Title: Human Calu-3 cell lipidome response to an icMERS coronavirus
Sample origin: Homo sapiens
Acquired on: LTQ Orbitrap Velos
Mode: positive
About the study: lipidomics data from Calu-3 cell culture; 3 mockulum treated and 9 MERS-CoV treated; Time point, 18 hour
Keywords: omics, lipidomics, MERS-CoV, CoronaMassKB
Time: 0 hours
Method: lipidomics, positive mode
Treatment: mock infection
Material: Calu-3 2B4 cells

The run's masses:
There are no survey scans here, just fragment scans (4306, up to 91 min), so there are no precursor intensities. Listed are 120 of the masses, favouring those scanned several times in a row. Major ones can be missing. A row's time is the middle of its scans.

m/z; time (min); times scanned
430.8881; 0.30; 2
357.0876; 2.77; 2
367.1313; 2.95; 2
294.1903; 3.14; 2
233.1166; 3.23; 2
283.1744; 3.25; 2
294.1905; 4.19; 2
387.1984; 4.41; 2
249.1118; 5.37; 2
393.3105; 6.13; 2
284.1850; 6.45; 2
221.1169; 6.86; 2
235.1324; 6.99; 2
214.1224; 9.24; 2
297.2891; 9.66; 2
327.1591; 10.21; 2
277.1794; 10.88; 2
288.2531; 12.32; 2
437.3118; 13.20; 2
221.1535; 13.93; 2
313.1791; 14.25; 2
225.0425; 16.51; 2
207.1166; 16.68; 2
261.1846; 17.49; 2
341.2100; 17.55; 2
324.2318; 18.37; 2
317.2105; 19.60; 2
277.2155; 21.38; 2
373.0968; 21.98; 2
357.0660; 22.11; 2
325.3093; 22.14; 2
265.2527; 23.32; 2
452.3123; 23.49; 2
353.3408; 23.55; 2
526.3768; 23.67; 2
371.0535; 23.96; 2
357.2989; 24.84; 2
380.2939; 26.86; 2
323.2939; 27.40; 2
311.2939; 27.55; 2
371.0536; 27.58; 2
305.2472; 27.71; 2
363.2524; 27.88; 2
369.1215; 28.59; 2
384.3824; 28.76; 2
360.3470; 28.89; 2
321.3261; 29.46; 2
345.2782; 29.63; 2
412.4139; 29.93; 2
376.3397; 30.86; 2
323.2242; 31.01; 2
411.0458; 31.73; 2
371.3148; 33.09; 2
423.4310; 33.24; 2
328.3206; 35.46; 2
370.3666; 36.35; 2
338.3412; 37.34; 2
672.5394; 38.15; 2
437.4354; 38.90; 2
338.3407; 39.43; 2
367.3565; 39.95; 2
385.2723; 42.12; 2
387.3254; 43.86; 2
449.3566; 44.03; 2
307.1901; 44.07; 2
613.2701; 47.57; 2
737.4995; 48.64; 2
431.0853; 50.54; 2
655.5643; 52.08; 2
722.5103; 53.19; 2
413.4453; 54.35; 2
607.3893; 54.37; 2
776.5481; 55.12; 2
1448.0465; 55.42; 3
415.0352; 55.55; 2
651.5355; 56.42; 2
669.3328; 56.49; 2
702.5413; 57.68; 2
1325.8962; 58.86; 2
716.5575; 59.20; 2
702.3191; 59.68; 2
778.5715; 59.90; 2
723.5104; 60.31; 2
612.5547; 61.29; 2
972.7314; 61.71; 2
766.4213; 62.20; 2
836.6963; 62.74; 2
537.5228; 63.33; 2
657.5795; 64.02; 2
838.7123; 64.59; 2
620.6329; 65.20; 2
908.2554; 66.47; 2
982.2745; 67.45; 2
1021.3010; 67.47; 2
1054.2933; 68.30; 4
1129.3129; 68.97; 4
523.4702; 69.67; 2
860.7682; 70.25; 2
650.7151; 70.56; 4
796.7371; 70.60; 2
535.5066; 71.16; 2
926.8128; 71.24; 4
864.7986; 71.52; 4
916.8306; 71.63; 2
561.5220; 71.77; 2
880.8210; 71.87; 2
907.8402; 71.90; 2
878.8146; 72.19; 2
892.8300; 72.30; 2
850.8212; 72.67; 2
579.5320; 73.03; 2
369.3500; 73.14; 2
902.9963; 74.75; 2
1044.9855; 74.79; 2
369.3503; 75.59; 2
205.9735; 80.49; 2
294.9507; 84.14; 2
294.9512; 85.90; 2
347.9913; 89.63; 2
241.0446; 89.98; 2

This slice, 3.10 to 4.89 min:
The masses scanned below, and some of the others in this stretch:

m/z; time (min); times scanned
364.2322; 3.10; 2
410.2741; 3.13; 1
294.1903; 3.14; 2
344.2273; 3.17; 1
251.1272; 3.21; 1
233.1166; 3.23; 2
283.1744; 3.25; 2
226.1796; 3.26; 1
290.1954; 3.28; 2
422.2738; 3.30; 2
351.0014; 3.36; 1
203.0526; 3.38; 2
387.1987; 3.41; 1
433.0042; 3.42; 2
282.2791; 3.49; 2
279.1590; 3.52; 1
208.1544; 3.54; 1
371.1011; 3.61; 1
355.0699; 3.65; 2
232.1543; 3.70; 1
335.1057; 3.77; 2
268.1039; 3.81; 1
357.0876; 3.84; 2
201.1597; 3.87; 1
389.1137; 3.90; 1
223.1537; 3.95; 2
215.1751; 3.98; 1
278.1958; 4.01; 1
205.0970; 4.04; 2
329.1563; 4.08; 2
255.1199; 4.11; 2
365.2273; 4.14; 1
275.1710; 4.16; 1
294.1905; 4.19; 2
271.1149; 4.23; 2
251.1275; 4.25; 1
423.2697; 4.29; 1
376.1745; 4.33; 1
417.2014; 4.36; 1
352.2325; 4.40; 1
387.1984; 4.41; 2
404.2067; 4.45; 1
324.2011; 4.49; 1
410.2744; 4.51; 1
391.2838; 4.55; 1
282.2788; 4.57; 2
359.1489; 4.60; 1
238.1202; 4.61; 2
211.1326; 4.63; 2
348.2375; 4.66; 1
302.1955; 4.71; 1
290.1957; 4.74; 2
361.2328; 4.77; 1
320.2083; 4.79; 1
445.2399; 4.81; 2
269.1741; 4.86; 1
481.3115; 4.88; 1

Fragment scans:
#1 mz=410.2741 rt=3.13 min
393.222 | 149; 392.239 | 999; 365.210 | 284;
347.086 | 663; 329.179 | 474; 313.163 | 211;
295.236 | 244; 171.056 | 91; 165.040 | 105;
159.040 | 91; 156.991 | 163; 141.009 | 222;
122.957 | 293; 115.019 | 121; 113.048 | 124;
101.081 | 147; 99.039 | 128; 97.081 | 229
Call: Best ion formula, uncertain: C19H40NO8+. This scan alone may not settle the call. Some main peaks are unassigned, so the spectrum may be mixed.

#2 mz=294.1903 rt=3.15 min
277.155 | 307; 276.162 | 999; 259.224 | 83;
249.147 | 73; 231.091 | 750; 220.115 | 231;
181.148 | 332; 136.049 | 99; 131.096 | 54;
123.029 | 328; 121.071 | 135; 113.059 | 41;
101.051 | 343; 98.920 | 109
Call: Best ion formula, uncertain: C13H28NO6+. This scan alone may not settle the call. Some main peaks are unassigned, so the spectrum may be mixed.

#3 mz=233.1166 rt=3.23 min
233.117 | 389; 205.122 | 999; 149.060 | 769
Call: Tentatively 5-(4-ethoxyphenyl)-3-methyl-5-oxopentanoic acid, CCOc1ccc(C(=O)CC(C)CC(=O)O)cc1 or a related isomer (C14H18O4, [M+H-H2O]+). Class: Organooxygen compounds.
Possible structures for C14H18O4 [M+H-H2O]+ (probability): 5-(4-ethoxyphenyl)-3-methyl-5-oxopentanoic acid, CCOc1ccc(C(=O)CC(C)CC(=O)O)cc1 (0.29); other (0.71)
Fragment ions: m/z 149.060 C9H9O2+; m/z 205.122 C13H17O2+; m/z 233.117 precursor

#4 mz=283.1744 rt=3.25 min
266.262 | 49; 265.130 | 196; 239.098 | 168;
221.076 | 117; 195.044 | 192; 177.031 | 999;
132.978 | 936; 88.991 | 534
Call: The ion is C12H27O7+. This scan alone may not settle the call. Some main peaks are unassigned, so the spectrum may be mixed.

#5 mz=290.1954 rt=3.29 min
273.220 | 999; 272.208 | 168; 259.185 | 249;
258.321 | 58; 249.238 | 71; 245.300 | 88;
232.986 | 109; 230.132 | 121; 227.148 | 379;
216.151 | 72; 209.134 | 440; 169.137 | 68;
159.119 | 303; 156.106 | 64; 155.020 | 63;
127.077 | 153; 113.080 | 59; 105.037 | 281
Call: Best ion formula, uncertain: C14H28NO5+. This scan alone may not settle the call.

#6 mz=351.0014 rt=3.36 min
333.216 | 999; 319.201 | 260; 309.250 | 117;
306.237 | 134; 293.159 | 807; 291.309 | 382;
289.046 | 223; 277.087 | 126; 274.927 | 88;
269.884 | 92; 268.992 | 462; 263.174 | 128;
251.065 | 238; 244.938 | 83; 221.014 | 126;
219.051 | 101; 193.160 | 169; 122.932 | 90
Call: Likely salt cluster ion: C8H12O8Na5+. This scan alone may not settle the call.

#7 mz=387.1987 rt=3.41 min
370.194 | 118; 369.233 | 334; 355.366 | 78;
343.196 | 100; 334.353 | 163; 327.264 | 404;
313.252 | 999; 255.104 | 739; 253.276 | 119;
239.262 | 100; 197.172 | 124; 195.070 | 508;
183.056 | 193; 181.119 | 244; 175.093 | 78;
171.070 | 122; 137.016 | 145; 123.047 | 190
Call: Best ion formula, uncertain: C17H32NaO8+. This scan alone may not settle the call. Some main peaks are unassigned, so the spectrum may be mixed.

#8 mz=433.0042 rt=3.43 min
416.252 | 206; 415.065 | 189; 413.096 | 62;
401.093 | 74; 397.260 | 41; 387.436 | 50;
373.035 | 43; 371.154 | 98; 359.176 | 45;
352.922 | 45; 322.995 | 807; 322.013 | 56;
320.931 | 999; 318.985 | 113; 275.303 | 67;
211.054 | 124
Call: Likely inorganic or metal-containing ion. This scan alone may not settle the call.

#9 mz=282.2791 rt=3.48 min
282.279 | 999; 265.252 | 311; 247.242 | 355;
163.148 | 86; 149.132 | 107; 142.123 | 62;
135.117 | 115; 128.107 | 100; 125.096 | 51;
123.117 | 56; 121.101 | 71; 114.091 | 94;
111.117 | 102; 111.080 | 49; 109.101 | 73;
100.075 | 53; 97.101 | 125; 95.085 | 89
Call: A weak lead: FA 18:1 amide, C18H35NO, [M+H]+.
Fragment ions: m/z 95.085 C7H11+; m/z 97.101 C7H13+; m/z 100.075 C5H10NO+; m/z 109.101 C8H13+; m/z 111.080 C7H11O+; m/z 111.117 C8H15+; m/z 114.091 C6H12NO+; m/z 121.101 C9H13+; m/z 123.117 C9H15+; m/z 125.096 C8H13O+; m/z 128.107 C7H14NO+; m/z 135.117 C10H15+; m/z 142.123 C8H16NO+; m/z 149.132 C11H17+; m/z 247.242 C18H31+; m/z 265.252 C18H33O+; m/z 282.279 precursor

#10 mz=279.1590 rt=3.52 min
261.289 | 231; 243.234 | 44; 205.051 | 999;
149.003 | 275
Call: The ion is C16H23O4+. This scan alone may not settle the call. Some main peaks are unassigned, so the spectrum may be mixed.

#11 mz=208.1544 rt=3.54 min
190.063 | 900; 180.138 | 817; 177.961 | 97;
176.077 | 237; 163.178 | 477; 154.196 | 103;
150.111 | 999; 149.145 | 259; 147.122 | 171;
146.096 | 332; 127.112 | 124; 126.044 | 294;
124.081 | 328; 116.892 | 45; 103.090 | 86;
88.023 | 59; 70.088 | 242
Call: Best ion formula, uncertain: C9H22NO4+. This scan alone may not settle the call. Some main peaks are unassigned, so the spectrum may be mixed.

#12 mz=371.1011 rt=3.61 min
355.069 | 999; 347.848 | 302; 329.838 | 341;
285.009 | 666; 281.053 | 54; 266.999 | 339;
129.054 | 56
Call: Likely siloxane background ion.

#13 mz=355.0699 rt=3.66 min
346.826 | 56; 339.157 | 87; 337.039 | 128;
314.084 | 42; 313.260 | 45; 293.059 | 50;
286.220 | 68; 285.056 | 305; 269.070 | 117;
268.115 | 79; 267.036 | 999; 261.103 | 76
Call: Likely siloxane background ion. This scan alone may not settle the call.

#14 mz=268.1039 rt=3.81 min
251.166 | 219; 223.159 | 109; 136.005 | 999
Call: Best ion formula, uncertain: C10H14N5O4+. This scan alone may not settle the call. Some main peaks are unassigned, so the spectrum may be mixed.

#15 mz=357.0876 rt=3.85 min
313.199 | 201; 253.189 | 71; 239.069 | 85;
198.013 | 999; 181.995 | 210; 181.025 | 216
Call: [M+Na]+ of C16H18N2O4S; probably Penicillin G, CC1(C)SC2C(NC(=O)Cc3ccccc3)C(=O)N2C1C(=O)O or a near isomer. Class: Peptidomimetics. This scan alone may not settle the call.

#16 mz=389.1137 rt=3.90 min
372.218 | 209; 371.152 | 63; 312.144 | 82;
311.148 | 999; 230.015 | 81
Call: [M+Na]+ of C17H22N2O5S; best candidate, uncertain: COC(=O)C(NC(=O)Cc1ccccc1)C1NC(C(=O)O)C(C)(C)S1. Another ion of the same compound would help confirm this.
Fragment ions: m/z 311.148 C17H22NNaO3+•

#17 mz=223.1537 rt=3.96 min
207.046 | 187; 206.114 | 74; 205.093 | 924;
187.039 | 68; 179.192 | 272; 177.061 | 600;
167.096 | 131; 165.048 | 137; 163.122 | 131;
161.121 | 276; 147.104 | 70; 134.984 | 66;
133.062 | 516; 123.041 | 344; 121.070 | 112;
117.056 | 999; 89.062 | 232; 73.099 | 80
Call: The ion is C10H23O5+. This scan alone may not settle the call. Some main peaks are unassigned, so the spectrum may be mixed.

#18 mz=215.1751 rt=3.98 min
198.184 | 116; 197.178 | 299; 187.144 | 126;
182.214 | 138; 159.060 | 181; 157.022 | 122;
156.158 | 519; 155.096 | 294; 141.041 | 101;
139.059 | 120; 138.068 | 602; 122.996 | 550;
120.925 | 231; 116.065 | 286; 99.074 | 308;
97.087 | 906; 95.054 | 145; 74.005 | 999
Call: The ion is C11H23N2O2+. This scan alone may not settle the call. Some main peaks are unassigned, so the spectrum may be mixed.

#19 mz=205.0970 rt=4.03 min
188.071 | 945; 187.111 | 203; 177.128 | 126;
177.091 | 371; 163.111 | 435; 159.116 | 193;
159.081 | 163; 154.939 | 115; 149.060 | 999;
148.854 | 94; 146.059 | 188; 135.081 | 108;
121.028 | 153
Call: Tentatively Tryptophan, NC(Cc1c[nH]c2ccccc12)C(=O)O or a related isomer (C11H12N2O2, [M+H]+). Class: Indoles and derivatives.
Possible structures for C11H12N2O2 [M+H]+ (probability): Tryptophan, NC(Cc1c[nH]c2ccccc12)C(=O)O (0.45); 2-(1H-indol-3-ylmethylamino)acetic acid, O=C(O)CNCc1c[nH]c2ccccc12 (0.06); other (0.49)
Fragment ions: m/z 121.028 C7H5O2+; m/z 135.081 C9H11O+; m/z 146.059 C9H8NO+; m/z 149.060 C9H9O2+; m/z 188.071 C11H10NO2+

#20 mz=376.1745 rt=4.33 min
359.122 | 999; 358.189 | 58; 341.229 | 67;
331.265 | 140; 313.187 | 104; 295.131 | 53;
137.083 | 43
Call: Best ion formula, uncertain: C20H26NO6+. This scan alone may not settle the call. Some main peaks are unassigned, so the spectrum may be mixed.

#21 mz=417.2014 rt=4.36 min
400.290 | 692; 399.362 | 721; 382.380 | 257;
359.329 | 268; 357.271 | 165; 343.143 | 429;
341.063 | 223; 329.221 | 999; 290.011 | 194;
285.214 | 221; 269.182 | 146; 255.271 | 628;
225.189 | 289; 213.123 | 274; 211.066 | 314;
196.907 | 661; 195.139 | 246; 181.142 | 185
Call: Best ion formula, uncertain: C22H29N2O6+. Some main peaks are unassigned, so the spectrum may be mixed.

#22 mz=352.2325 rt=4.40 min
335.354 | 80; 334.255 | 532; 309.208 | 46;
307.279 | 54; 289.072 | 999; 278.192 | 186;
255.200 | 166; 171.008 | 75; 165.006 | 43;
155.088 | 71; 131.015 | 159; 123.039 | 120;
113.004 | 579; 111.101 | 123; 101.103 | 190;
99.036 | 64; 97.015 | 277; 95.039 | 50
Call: The ion is C16H34NO7+. This scan alone may not settle the call. Some main peaks are unassigned, so the spectrum may be mixed.

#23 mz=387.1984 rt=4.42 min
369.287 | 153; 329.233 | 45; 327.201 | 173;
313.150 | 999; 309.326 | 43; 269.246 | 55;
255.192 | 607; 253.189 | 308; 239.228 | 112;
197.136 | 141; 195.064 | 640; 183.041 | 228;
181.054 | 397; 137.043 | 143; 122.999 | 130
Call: Best ion formula, uncertain: C17H32NaO8+. This scan alone may not settle the call. Some main peaks are unassigned, so the spectrum may be mixed.

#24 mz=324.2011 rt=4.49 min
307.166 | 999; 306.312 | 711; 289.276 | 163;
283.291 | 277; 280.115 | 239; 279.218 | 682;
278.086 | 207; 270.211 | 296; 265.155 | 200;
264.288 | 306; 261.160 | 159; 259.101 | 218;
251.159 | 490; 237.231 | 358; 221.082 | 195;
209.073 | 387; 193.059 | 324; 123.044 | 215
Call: Best ion formula, uncertain: C14H30NO7+. The call may need more than this one scan. Some main peaks are unassigned, so the spectrum may be mixed.

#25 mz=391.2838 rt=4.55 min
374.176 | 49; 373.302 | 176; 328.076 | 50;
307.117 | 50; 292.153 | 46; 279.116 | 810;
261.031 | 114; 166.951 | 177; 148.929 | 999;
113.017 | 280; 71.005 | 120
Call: Best ion formula, uncertain: C24H39O4+. This scan alone may not settle the call. Some main peaks are unassigned, so the spectrum may be mixed.

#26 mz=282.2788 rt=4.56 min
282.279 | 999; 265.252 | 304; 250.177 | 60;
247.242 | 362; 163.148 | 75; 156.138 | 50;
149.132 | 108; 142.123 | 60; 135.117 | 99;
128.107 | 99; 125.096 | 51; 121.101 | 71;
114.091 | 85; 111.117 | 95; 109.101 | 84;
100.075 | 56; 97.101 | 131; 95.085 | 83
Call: A weak lead: FA 18:1 amide, C18H35NO, [M+H]+.
Fragment ions: m/z 95.085 C7H11+; m/z 97.101 C7H13+; m/z 100.075 C5H10NO+; m/z 109.101 C8H13+; m/z 111.117 C8H15+; m/z 114.091 C6H12NO+; m/z 121.101 C9H13+; m/z 125.096 C8H13O+; m/z 128.107 C7H14NO+; m/z 135.117 C10H15+; m/z 142.123 C8H16NO+; m/z 149.132 C11H17+; m/z 156.138 C9H18NO+; m/z 247.242 C18H31+; m/z 265.252 C18H33O+; m/z 282.279 precursor

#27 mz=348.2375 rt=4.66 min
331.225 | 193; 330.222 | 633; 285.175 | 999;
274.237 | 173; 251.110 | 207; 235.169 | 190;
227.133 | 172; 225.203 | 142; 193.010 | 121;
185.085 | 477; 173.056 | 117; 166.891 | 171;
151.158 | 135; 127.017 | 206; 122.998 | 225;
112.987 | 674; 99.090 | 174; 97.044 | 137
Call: Best ion formula, uncertain: C17H34NO6+. This scan alone may not settle the call. Some main peaks are unassigned, so the spectrum may be mixed.

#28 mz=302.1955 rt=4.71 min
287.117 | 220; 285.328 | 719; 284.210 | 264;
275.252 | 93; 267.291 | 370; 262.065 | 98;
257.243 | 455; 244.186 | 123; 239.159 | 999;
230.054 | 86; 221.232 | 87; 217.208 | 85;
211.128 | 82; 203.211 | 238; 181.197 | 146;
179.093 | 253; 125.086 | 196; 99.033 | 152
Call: Best ion formula, uncertain: C15H28NO5+. This scan alone may not settle the call. Some main peaks are unassigned, so the spectrum may be mixed.

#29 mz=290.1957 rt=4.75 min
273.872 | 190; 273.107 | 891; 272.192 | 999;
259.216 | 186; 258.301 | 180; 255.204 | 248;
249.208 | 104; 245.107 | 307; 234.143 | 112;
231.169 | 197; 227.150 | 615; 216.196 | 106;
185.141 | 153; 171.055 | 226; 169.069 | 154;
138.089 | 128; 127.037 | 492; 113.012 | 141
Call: Mass differences fit C2H2O3 to 216.196.

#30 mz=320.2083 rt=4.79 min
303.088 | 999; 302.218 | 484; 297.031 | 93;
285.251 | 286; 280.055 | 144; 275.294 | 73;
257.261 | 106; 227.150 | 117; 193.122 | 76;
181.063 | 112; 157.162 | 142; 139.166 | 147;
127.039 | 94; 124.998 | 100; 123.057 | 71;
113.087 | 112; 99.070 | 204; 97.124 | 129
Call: Not annotated.

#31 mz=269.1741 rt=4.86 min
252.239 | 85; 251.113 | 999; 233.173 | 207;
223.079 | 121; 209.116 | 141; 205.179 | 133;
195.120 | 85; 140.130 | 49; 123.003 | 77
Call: The ion is C15H25O4+. This scan alone may not settle the call. Some main peaks are unassigned, so the spectrum may be mixed.

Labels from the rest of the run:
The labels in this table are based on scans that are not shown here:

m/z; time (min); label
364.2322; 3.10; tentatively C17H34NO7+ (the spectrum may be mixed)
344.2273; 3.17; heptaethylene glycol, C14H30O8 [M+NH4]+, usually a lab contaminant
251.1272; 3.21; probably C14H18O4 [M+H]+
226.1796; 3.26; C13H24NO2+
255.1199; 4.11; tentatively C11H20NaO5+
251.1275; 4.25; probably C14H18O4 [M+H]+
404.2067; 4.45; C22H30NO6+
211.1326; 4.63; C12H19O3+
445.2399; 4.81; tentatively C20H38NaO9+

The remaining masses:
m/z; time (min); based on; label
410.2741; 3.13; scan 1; tentatively C19H40NO8+ (the spectrum may be mixed)
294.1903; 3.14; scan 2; tentatively C13H28NO6+ (the spectrum may be mixed)
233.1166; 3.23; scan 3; tentatively 5-(4-ethoxyphenyl)-3-methyl-5-oxopentanoic acid or an isomer, C14H18O4 [M+H-H2O]+
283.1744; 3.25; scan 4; probably C12H27O7+ (the spectrum may be mixed)
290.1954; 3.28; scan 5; tentatively C14H28NO5+
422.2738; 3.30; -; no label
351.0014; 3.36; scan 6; probably a salt cluster ion
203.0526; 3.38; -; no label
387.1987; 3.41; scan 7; tentatively C17H32NaO8+ (the spectrum may be mixed)
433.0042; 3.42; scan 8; probably an inorganic or metal-containing ion
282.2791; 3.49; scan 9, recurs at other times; tentatively FA 18:1 amide, C18H35NO [M+H]+, usually a lab contaminant (perhaps background, or a peak's tail)
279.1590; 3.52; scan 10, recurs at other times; probably C16H23O4+ (the spectrum may be mixed) (perhaps background, or a peak's tail)
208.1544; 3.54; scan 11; tentatively C9H22NO4+ (the spectrum may be mixed)
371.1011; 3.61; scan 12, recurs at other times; probably a siloxane background ion (perhaps background, or a peak's tail)
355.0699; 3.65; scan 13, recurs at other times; probably a siloxane background ion (perhaps background, or a peak's tail)
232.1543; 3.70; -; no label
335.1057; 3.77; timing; probably [M+H]+ of the molecule that gives 357.0876 (likely Penicillin G or an isomer)
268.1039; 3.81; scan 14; tentatively C10H14N5O4+ (the spectrum may be mixed)
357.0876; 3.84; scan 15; likely Penicillin G or an isomer, C16H18N2O4S [M+Na]+
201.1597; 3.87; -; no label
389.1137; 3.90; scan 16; tentatively COC(=O)C(NC(=O)Cc1ccccc1)C1NC(C(=O)O)C(C)(C)S1, C17H22N2O5S [M+Na]+
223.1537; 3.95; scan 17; probably C10H23O5+ (the spectrum may be mixed)
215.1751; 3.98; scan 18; probably C11H23N2O2+ (the spectrum may be mixed)
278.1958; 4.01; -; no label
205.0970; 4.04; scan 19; tentatively Tryptophan or an isomer, C11H12N2O2 [M+H]+
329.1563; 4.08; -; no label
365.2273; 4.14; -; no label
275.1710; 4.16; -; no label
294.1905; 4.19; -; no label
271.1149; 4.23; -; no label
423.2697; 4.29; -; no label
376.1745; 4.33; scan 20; tentatively C20H26NO6+ (the spectrum may be mixed)
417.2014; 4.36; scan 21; tentatively C22H29N2O6+ (the spectrum may be mixed)
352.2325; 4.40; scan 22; probably C16H34NO7+ (the spectrum may be mixed)
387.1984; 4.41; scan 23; tentatively C17H32NaO8+ (the spectrum may be mixed)
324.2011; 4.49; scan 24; tentatively C14H30NO7+ (the spectrum may be mixed)
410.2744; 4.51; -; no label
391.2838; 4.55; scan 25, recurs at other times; tentatively C24H39O4+ (the spectrum may be mixed) (perhaps background, or a peak's tail)
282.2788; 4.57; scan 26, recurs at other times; tentatively FA 18:1 amide, C18H35NO [M+H]+, usually a lab contaminant (perhaps background, or a peak's tail)
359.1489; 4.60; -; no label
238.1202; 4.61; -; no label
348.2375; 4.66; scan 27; tentatively C17H34NO6+ (the spectrum may be mixed)
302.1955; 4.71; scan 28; tentatively C15H28NO5+ (the spectrum may be mixed)
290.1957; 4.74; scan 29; no label
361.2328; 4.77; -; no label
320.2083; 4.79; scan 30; no label
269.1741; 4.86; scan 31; probably C15H25O4+ (the spectrum may be mixed)
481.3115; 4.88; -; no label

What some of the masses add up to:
- At 3.84 min, 2 masses probably come from one molecule, likely Penicillin G or an isomer (C16H18N2O4S): 357.0876 [M+Na]+ and 335.1057 [M+H]+.